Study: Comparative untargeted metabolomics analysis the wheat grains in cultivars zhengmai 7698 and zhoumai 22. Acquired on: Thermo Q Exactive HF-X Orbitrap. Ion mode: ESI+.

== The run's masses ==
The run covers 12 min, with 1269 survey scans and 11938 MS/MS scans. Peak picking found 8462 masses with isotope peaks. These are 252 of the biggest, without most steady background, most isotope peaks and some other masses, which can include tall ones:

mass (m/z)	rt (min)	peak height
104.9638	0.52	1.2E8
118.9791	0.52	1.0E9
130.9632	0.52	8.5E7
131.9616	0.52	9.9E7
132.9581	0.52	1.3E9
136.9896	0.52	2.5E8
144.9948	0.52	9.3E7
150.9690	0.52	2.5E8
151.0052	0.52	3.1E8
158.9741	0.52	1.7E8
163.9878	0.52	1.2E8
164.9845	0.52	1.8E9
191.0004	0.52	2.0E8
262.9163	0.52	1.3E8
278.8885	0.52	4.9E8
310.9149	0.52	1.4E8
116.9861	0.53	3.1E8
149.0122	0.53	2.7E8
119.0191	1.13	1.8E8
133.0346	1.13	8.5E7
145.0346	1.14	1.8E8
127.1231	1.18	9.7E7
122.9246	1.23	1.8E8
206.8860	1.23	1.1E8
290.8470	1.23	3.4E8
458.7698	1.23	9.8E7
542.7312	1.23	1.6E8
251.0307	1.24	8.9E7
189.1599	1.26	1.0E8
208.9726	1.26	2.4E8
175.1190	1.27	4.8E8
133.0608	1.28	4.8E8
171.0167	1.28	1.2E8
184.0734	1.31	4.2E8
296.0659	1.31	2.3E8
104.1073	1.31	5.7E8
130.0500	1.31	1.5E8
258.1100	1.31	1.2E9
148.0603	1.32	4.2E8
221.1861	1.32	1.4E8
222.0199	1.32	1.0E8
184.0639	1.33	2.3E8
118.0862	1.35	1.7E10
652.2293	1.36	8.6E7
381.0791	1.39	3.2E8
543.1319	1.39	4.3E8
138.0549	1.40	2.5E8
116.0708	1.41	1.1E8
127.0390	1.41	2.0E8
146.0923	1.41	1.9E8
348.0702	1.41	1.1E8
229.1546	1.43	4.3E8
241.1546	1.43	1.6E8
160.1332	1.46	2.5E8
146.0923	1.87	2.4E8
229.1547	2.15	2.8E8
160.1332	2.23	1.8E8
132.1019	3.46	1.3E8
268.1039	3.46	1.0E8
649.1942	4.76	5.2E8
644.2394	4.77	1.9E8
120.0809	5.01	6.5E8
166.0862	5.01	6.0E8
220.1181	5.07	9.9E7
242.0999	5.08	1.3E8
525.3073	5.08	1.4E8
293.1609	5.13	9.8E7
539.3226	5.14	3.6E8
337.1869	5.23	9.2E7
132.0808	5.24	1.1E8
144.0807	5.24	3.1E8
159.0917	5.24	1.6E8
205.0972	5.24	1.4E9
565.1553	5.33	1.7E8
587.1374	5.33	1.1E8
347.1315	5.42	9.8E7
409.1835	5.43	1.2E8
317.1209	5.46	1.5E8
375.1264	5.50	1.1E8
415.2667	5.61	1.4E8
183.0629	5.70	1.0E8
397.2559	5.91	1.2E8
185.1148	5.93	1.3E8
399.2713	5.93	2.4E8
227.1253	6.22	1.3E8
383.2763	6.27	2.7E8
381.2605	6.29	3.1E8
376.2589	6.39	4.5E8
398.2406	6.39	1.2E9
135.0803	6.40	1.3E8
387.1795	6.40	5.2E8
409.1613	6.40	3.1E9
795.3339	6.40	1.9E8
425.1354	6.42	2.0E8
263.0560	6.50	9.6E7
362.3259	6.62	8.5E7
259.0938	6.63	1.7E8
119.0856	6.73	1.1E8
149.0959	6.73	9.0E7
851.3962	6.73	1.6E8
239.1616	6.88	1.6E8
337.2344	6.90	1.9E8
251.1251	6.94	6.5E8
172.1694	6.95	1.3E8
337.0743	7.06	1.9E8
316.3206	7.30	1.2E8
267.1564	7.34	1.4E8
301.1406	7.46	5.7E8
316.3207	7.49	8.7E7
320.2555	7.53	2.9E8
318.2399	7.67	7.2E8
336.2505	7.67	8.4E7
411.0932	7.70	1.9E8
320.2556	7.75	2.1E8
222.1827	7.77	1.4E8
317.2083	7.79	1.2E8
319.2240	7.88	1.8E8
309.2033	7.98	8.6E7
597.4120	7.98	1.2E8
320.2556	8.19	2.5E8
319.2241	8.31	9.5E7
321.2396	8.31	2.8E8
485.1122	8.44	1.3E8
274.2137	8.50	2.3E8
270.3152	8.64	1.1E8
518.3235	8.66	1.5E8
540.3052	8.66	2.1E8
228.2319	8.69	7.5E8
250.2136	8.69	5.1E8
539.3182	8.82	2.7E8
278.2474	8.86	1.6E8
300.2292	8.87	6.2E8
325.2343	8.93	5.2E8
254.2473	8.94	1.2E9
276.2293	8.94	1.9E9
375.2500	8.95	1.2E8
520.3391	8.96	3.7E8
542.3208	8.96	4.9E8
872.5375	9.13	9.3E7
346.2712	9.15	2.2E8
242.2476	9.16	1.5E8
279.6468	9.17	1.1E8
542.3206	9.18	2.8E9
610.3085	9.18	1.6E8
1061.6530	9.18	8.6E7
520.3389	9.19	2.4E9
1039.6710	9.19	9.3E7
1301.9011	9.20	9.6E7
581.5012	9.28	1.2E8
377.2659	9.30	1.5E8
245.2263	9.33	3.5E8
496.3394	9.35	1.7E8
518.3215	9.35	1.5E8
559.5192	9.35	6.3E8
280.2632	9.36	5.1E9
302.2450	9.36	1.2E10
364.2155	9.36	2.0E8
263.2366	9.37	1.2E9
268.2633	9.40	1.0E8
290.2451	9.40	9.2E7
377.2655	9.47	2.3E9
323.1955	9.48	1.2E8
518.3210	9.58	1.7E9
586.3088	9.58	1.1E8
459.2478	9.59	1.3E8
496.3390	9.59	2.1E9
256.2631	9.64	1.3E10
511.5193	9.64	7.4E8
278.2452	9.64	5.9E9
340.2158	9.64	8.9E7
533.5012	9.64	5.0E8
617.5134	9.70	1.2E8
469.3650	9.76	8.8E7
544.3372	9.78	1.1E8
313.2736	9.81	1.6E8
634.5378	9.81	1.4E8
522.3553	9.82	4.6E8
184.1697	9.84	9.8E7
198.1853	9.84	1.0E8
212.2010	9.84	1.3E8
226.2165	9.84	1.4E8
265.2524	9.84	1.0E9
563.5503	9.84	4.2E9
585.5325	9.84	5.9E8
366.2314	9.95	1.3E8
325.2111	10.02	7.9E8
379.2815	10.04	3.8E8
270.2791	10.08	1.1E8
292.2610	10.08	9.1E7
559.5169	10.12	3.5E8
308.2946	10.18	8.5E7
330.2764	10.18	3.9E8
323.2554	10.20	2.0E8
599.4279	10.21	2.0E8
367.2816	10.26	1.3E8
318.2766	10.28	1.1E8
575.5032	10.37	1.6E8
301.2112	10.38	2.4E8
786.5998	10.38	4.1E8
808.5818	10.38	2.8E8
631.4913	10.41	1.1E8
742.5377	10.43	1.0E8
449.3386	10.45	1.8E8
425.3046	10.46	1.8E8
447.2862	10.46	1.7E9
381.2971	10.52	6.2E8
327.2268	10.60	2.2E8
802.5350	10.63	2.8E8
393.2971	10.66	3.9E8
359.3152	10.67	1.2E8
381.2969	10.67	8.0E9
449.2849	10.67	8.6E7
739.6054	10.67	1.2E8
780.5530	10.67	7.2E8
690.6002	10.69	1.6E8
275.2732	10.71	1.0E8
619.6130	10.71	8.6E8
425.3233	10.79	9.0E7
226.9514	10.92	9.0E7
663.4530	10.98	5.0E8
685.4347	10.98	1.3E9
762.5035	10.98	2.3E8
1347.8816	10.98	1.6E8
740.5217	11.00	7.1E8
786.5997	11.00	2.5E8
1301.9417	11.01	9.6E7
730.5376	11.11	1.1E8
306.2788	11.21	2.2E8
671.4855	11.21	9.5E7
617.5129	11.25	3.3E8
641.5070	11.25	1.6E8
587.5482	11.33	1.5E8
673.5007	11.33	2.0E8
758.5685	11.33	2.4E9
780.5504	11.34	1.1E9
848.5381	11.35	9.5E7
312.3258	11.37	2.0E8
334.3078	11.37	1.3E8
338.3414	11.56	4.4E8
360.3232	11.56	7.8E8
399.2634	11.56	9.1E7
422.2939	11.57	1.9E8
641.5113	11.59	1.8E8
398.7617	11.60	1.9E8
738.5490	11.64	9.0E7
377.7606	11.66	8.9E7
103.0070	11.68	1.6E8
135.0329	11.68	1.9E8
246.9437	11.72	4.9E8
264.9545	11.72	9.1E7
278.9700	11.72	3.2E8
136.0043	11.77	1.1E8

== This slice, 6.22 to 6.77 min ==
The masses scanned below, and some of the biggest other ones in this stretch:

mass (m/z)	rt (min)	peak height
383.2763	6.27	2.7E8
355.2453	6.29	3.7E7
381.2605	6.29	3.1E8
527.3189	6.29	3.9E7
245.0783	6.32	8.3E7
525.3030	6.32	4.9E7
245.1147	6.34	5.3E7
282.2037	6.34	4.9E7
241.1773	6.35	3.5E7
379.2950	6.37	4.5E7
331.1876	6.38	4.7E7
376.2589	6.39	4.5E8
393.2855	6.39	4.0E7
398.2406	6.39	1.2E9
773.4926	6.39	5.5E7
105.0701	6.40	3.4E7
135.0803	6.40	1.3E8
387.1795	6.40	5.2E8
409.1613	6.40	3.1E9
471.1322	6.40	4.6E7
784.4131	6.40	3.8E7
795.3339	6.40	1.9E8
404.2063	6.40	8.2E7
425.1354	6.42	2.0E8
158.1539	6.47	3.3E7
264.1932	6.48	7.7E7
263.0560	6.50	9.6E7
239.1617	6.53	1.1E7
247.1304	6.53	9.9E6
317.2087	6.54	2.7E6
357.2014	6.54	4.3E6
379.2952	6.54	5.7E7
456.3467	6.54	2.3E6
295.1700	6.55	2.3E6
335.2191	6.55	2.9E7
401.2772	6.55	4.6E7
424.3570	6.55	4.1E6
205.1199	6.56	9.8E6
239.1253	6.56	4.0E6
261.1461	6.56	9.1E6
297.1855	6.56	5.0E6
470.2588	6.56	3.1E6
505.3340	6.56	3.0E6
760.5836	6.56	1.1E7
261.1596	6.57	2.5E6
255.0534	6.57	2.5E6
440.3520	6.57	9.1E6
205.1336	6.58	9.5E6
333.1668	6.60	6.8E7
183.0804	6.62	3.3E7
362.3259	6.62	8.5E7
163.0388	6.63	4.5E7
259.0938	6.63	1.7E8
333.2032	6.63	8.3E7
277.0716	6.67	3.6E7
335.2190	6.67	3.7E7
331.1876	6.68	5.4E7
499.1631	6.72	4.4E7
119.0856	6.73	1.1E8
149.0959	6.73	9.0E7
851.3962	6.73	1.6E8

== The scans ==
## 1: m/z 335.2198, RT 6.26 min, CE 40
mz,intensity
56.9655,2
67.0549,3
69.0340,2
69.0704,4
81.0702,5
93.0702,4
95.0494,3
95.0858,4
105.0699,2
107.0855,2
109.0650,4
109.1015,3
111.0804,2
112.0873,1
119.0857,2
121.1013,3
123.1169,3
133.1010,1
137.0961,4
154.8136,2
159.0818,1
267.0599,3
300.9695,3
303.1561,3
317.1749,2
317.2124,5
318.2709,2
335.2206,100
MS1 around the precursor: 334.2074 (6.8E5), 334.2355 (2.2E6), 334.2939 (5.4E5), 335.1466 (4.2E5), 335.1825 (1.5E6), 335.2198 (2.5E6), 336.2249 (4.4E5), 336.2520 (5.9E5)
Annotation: Tentative composition C20H31O4+. This scan alone may not settle the call.
Fragment ions: 335.2206 = C20H31O4+ precursor; 317.2124 = C20H29O3+; 159.0818 = C11H11O+; 137.0961 = C9H13O+; 133.1010 = C10H13+; 123.1169 = C9H15+; 121.1013 = C9H13+; 119.0857 = C9H11+; 111.0804 = C7H11O+; 109.1015 = C8H13+; 109.0650 = C7H9O+; 107.0855 = C8H11+; 105.0699 = C8H9+; 95.0858 = C7H11+; 95.0494 = C6H7O+; 93.0702 = C7H9+; 81.0702 = C6H9+; 69.0704 = C5H9+; 69.0340 = C4H5O+; 67.0549 = C5H7+

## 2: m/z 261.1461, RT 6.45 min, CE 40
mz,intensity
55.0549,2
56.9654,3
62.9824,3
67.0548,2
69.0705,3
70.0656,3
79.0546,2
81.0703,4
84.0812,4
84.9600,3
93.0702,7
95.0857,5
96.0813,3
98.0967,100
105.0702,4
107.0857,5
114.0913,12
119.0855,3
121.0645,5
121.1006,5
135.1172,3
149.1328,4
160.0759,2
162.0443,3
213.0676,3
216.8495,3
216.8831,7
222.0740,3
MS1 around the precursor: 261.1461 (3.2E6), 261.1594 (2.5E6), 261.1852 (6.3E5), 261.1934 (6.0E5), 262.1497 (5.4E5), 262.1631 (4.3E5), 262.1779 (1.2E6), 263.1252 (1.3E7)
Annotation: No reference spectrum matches. Formula: undetermined. Fragments with one fitting formula: 98.0967 C6H12N+, 93.0702 C7H9+. The spectrum may be mixed.

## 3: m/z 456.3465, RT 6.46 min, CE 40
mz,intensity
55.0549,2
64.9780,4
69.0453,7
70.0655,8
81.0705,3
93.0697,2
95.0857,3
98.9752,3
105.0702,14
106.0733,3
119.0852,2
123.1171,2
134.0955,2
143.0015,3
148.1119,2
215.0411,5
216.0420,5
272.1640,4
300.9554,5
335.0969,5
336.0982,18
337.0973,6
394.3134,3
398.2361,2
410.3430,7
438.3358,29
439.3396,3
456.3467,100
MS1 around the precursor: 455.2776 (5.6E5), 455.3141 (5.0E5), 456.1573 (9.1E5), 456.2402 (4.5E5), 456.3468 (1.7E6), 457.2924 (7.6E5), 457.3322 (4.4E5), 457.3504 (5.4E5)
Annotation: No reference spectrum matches. Formula: undetermined. Losses from the precursor: H2O to 438.3358, CH2O2 to 410.3430. Fragments with one fitting formula: 148.1119 C10H14N+, 123.1171 C9H15+, 119.0852 C9H11+, 105.0702 C8H9+, 95.0857 C7H11+, 93.0697 C7H9+, 81.0705 C6H9+, 70.0655 C4H8N+, 69.0453 C3H5N2+, 55.0549 C4H7+. Often a marker: 70.0655 (proline immonium); isomers are possible.

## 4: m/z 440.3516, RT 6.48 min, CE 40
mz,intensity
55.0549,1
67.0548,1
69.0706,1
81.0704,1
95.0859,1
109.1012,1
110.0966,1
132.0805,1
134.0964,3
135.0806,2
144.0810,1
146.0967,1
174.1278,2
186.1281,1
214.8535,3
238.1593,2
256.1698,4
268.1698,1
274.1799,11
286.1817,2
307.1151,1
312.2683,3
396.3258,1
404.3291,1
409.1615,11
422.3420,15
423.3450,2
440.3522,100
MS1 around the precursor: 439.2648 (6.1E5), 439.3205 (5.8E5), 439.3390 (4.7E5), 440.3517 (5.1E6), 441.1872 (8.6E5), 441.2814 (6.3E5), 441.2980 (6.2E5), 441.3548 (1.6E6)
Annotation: Tentative composition C29H46NO2+. Another ion of the same compound would help confirm this.
Fragment ions: 440.3522 = C29H46NO2+ precursor; 422.3420 = C29H44NO+; 396.3258 = C27H42NO+; 312.2683 = C22H34N+; 286.1817 = C18H24NO2+; 274.1799 = C17H24NO2+; 268.1698 = C18H22NO+; 256.1698 = C17H22NO+; 238.1593 = C17H20N+; 186.1281 = C13H16N+; 174.1278 = C12H16N+; 146.0967 = C10H12N+; 144.0810 = C10H10N+; 135.0806 = C9H11O+; 134.0964 = C9H12N+; 132.0805 = C9H10N+; 110.0966 = C7H12N+; 109.1012 = C8H13+; 95.0859 = C7H11+; 81.0704 = C6H9+; 69.0706 = C5H9+; 67.0548 = C5H7+; 55.0549 = C4H7+

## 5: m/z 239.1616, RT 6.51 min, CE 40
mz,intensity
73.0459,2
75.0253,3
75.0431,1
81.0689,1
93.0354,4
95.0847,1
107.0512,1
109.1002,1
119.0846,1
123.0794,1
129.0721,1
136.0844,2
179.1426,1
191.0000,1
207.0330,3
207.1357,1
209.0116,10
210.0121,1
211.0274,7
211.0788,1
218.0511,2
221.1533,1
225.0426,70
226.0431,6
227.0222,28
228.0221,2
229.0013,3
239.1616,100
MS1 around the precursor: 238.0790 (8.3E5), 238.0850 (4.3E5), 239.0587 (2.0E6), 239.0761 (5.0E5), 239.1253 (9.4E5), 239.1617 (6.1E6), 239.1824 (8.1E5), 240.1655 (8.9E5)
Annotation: Reads as siloxane background ion.

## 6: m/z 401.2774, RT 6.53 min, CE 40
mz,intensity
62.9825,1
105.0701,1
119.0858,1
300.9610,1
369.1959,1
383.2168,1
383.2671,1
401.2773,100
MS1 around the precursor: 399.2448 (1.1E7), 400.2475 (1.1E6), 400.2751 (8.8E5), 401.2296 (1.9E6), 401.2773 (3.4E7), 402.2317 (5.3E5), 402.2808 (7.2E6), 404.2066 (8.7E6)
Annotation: Ion C22H38N2NaO3+, likely [M+Na]+ of C22H38N2O3; structure open.

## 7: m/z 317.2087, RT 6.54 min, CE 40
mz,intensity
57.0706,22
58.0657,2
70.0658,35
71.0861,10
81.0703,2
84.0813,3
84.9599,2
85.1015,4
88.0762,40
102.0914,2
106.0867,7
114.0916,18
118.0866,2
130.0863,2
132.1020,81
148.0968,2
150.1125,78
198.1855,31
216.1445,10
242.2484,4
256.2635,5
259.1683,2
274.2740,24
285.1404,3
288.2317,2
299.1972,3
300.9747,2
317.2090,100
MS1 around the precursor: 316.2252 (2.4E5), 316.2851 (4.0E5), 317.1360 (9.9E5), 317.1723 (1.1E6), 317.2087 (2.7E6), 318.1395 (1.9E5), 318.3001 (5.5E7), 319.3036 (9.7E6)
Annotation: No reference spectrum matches. Formula: undetermined. Fragments with one fitting formula: 150.1125 C6H16NO3+, 114.0916 C6H12NO+, 106.0867 C4H12NO2+, 88.0762 C4H10NO+, 85.1015 C6H13+, 71.0861 C5H11+, 70.0658 C4H8N+, 57.0706 C4H9+. Often a marker: 70.0658 (proline immonium); isomers are possible.

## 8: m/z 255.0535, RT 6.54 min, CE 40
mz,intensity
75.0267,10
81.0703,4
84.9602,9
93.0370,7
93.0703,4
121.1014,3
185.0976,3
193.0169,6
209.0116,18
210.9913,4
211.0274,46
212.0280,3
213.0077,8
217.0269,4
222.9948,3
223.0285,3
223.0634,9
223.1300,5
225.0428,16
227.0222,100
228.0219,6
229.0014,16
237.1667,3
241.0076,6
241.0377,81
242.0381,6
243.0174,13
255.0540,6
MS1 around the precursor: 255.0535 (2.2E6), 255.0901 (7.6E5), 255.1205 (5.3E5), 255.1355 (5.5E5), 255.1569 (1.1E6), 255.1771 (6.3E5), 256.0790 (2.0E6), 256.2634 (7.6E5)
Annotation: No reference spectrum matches. Ranked ion formulas (unconfirmed): C8H15O7S+, score 0.73. Assuming C8H15O7S+: assigned product ions: 241.0377 C7H13O7S+, 227.0222 C6H11O7S+, 225.0428 C7H13O6S+, 213.0077 C5H9O7S+, 211.0274 C6H11O6S+, 210.9913 C5H7O7S+, 209.0116 C6H9O6S+, 193.0169 C6H9O5S+, 93.0370 C3H9OS+, 81.0703 C6H9+, 75.0267 C3H7S+. Losses from the precursor: C2H4 to 227.0222. The spectrum may be mixed.

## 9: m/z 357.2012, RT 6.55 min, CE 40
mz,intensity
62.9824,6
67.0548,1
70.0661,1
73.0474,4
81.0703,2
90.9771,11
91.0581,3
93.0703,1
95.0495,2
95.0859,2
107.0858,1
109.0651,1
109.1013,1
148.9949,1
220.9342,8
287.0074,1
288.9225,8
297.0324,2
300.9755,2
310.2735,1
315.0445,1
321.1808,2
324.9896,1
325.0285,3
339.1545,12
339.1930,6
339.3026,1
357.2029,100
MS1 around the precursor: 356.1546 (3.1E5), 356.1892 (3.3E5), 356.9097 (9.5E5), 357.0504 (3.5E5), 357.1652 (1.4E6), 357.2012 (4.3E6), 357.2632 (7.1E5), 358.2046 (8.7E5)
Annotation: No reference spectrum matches. Formula: undetermined. Losses from the precursor: 2 H2O to 321.1808. Fragments with one fitting formula: 109.1013 C8H13+, 109.0651 C7H9O+, 107.0858 C8H11+, 95.0859 C7H11+, 95.0495 C6H7O+, 93.0703 C7H9+, 81.0703 C6H9+, 70.0661 C4H8N+, 67.0548 C5H7+.

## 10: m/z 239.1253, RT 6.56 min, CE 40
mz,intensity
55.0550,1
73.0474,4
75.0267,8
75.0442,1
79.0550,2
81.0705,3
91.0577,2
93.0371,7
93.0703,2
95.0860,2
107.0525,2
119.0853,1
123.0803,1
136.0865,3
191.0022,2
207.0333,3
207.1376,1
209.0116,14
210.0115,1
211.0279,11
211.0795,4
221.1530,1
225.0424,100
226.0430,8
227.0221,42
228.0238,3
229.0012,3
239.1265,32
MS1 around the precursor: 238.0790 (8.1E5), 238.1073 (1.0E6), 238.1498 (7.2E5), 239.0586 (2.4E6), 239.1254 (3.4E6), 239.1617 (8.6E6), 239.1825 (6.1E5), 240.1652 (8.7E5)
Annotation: Reads as siloxane background ion. The spectrum may be mixed.

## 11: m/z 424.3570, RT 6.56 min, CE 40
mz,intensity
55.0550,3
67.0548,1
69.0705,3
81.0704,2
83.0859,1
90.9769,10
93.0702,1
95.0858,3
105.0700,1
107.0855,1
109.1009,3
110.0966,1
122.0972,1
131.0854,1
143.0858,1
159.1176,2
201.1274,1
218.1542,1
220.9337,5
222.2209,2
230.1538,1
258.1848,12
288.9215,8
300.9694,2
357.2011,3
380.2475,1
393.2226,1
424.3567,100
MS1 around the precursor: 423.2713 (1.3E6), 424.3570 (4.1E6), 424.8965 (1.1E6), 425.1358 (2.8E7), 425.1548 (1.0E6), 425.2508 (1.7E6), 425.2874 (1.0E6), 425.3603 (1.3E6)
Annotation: Tentative composition C29H46NO+. Another ion of the same compound would help confirm this.
Fragment ions: 424.3567 = C29H46NO+ precursor; 258.1848 = C17H24NO+; 230.1538 = C15H20NO+; 218.1542 = C14H20NO+; 201.1274 = C14H17O+; 159.1176 = C12H15+; 143.0858 = C11H11+; 131.0854 = C10H11+; 122.0972 = C8H12N+; 110.0966 = C7H12N+; 109.1009 = C8H13+; 107.0855 = C8H11+; 105.0700 = C8H9+; 95.0858 = C7H11+; 93.0702 = C7H9+; 83.0859 = C6H11+; 81.0704 = C6H9+; 69.0705 = C5H9+; 67.0548 = C5H7+; 55.0550 = C4H7+

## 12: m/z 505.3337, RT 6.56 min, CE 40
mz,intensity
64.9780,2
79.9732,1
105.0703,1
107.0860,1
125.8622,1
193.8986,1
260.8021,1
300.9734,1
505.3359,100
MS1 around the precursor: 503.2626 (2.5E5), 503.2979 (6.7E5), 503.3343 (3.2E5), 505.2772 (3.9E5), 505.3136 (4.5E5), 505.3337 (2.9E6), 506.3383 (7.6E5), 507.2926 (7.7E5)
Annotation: Tentative composition C26H49O9+. Another ion of the same compound would help confirm this.

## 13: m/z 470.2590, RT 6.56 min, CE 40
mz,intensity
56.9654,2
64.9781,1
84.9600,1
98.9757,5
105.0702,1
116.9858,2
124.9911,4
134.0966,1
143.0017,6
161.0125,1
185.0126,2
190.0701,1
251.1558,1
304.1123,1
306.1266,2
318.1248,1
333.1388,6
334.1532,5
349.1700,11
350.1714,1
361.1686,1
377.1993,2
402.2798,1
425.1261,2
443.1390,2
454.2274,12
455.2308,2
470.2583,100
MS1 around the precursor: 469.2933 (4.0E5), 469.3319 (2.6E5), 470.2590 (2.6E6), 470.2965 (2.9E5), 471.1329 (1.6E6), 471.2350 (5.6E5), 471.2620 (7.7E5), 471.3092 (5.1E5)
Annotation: Ion C33H32N3+, likely [M]+ of C33H32N3; structure open.

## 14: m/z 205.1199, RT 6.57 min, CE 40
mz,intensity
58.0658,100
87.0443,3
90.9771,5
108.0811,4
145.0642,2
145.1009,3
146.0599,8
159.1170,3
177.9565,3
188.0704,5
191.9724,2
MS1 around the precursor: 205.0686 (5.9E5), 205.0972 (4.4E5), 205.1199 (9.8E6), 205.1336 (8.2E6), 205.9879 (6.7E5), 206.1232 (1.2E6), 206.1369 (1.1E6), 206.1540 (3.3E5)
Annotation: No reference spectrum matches. Formula: undetermined. Fragments with one fitting formula: 58.0658 C3H8N+. The spectrum may be mixed.

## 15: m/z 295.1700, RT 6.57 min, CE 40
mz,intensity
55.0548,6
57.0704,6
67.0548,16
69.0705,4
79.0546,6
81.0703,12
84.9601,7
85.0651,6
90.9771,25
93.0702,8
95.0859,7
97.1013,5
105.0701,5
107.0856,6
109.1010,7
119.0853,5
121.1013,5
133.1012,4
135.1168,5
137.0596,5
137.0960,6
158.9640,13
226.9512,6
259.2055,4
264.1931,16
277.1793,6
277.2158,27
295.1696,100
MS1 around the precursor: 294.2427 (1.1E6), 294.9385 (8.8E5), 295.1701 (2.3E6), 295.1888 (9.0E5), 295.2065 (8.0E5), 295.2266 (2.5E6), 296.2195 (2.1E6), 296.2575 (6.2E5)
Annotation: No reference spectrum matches. Formula: undetermined. Fragments with one fitting formula: 135.1168 C10H15+, 133.1012 C10H13+, 121.1013 C9H13+, 119.0853 C9H11+, 109.1010 C8H13+, 107.0856 C8H11+, 105.0701 C8H9+, 97.1013 C7H13+, 95.0859 C7H11+, 93.0702 C7H9+, 85.0651 C5H9O+, 81.0703 C6H9+, 79.0546 C6H7+, 69.0705 C5H9+, 67.0548 C5H7+, 57.0704 C4H9+, 55.0548 C4H7+. The spectrum may be mixed.

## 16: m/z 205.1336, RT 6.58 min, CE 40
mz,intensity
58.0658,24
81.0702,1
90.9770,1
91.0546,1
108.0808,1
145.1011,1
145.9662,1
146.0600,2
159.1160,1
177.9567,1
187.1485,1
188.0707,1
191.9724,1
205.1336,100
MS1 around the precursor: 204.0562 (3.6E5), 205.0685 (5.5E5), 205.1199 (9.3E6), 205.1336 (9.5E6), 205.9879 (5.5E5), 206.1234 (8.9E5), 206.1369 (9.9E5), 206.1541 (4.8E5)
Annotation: Ion C12H17N2O+, likely [M+H]+ of C12H16N2O; structure open. The spectrum may be mixed.
Fragment ions: 205.1336 = C12H17N2O+ precursor; 146.0600 = C9H8NO+; 58.0658 = C3H8N+
Ranked candidates for C12H16N2O [M+H]+: N-Methylcytisine, CN1CC2CC(C1)c1cccc(=O)n1C2 16%; something else 84%

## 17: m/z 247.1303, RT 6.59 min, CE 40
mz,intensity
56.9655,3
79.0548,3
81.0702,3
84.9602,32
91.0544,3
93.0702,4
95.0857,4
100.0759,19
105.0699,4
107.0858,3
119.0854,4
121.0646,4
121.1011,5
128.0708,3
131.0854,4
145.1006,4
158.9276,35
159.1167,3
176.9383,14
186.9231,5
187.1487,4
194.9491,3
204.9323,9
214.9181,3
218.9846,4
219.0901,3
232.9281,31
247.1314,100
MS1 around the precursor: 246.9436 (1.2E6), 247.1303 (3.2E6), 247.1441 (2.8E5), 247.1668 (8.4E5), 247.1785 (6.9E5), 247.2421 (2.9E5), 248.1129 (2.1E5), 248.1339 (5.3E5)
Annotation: Ion C13H20NaO3+, likely [M+Na]+ of C13H20O3; structure open. The spectrum may be mixed.

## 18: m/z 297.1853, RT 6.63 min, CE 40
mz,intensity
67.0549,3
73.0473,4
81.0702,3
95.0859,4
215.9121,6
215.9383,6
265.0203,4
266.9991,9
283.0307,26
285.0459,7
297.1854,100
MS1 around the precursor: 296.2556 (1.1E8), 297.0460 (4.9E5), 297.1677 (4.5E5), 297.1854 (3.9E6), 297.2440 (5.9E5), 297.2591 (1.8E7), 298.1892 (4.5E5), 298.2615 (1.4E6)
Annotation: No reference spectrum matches. Formula: undetermined. Fragments with one fitting formula: 95.0859 C7H11+, 81.0702 C6H9+, 67.0549 C5H7+. The spectrum may be mixed.

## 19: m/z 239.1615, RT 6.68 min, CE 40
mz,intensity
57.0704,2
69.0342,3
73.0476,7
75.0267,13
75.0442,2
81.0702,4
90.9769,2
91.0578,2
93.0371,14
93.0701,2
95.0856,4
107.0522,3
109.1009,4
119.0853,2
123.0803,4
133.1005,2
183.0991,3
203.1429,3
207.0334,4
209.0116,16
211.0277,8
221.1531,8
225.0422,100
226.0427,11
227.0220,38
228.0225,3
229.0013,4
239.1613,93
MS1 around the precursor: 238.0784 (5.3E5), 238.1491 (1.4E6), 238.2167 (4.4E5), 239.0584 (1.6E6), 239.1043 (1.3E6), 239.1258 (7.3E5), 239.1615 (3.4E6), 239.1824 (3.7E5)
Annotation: Reads as siloxane background ion. The spectrum may be mixed.

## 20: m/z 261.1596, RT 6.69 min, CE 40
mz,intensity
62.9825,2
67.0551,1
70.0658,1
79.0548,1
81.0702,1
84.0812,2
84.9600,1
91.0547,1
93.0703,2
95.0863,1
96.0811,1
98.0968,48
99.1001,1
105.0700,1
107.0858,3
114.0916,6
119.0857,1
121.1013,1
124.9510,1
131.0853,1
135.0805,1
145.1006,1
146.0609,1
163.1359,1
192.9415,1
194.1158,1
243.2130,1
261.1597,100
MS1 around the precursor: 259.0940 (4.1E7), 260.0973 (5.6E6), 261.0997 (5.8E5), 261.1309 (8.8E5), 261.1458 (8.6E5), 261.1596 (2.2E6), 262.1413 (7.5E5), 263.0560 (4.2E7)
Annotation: Ion C15H21N2O2+, likely [M+H]+ of C15H20N2O2; structure open. The spectrum may be mixed.
Fragment ions: 261.1597 = C15H21N2O2+ precursor; 114.0916 = C6H12NO+; 107.0858 = C8H11+; 98.0968 = C6H12N+; 84.0812 = C5H10N+
Ranked candidates for C15H20N2O2 [M+H]+: Baptifoline, O=c1cccc2n1CC1CC2CN2CCC(O)CC12 6%; O=c1cccc2n1CC1CC2CN2CCCCC12O 6%; something else 88%

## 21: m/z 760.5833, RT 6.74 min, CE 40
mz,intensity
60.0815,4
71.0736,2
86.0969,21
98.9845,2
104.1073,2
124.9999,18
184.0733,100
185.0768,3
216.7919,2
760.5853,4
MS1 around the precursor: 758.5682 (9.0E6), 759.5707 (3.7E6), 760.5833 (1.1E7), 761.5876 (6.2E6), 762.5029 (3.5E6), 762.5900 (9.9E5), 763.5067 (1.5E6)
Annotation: phosphatidylcholine; PC 34:1; C42H82NO8P; [M+H]+.
Fragment ions: 760.5853 = C42H83NO8P+ precursor; 184.0733 = C5H15NO4P+; 124.9999 = C2H6O4P+; 86.0969 = C5H12N+

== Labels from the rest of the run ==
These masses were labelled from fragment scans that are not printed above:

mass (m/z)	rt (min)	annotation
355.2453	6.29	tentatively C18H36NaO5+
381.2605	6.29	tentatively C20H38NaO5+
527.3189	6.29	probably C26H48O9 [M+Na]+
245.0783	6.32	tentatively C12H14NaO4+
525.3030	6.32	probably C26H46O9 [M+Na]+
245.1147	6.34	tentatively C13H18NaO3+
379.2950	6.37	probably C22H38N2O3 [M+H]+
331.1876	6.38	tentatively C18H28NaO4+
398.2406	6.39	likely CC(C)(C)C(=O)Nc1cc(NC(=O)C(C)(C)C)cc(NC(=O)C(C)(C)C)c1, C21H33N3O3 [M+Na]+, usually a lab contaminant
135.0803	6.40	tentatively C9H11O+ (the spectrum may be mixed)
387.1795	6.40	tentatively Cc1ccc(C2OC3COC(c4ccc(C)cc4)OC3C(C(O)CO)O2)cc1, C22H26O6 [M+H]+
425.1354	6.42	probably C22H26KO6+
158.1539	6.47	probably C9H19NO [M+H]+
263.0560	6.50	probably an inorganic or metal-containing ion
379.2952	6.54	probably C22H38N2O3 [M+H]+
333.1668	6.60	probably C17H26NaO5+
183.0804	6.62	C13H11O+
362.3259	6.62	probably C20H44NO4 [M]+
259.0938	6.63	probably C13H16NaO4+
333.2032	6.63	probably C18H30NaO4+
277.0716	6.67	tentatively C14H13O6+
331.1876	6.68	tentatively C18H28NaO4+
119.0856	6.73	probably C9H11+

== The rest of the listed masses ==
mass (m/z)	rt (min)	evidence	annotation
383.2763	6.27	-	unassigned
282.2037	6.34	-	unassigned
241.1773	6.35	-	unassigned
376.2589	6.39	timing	probably [M+H]+ of the molecule that gives 398.2406 (C21H33N3O3), usually a lab contaminant
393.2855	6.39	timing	probably [M+NH4]+ of the molecule that gives 398.2406 (C21H33N3O3), usually a lab contaminant
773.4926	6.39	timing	probably [2M+Na]+ of the molecule that gives 398.2406 (C21H33N3O3), usually a lab contaminant
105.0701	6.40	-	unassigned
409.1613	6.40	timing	probably [M+Na]+ of the molecule that gives 387.1795 (C22H26O6)
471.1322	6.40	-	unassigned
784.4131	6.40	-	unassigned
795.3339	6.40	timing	probably [2M+Na]+ of the molecule that gives 387.1795 (C22H26O6)
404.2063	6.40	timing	probably [M+NH4]+ of the molecule that gives 387.1795 (C22H26O6)
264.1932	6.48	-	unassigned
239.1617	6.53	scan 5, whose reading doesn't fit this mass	unassigned
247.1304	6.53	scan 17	probably C13H20O3 [M+Na]+ (the spectrum may be mixed)
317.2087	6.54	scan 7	unassigned
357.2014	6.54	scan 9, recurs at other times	unassigned (perhaps background, or a peak's tail)
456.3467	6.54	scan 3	unassigned
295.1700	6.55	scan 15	unassigned
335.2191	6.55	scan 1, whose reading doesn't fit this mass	unassigned
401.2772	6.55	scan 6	probably C22H38N2O3 [M+Na]+
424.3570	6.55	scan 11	tentatively C29H46NO+
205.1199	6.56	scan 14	unassigned
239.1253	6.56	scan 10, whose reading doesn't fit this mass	unassigned
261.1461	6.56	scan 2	unassigned
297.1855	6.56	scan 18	unassigned
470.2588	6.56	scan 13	probably C33H32N3 [M]+
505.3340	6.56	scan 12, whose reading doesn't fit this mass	unassigned
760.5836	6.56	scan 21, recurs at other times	PC 34:1, C42H82NO8P [M+H]+ (perhaps background, or a peak's tail)
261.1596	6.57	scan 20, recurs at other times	probably C15H20N2O2 [M+H]+ (the spectrum may be mixed) (perhaps background, or a peak's tail)
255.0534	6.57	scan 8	unassigned
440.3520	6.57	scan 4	tentatively C29H46NO2+
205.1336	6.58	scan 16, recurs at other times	probably C12H16N2O [M+H]+ (the spectrum may be mixed) (perhaps background, or a peak's tail)
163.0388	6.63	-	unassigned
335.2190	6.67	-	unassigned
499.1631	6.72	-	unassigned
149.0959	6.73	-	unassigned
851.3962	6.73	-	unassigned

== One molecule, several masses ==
- At 6.39 min, 4 masses probably come from one molecule, likely CC(C)(C)C(=O)Nc1cc(NC(=O)C(C)(C)C)cc(NC(=O)C(C)(C)C)c1 (C21H33N3O3), usually a lab contaminant: 398.2406 [M+Na]+, 376.2589 [M+H]+, 393.2855 [M+NH4]+ and 773.4926 [2M+Na]+.
- At 6.40 min, 4 masses probably come from one molecule, tentatively Cc1ccc(C2OC3COC(c4ccc(C)cc4)OC3C(C(O)CO)O2)cc1 (C22H26O6): 387.1795 [M+H]+, 409.1613 [M+Na]+, 404.2063 [M+NH4]+ and 795.3339 [2M+Na]+.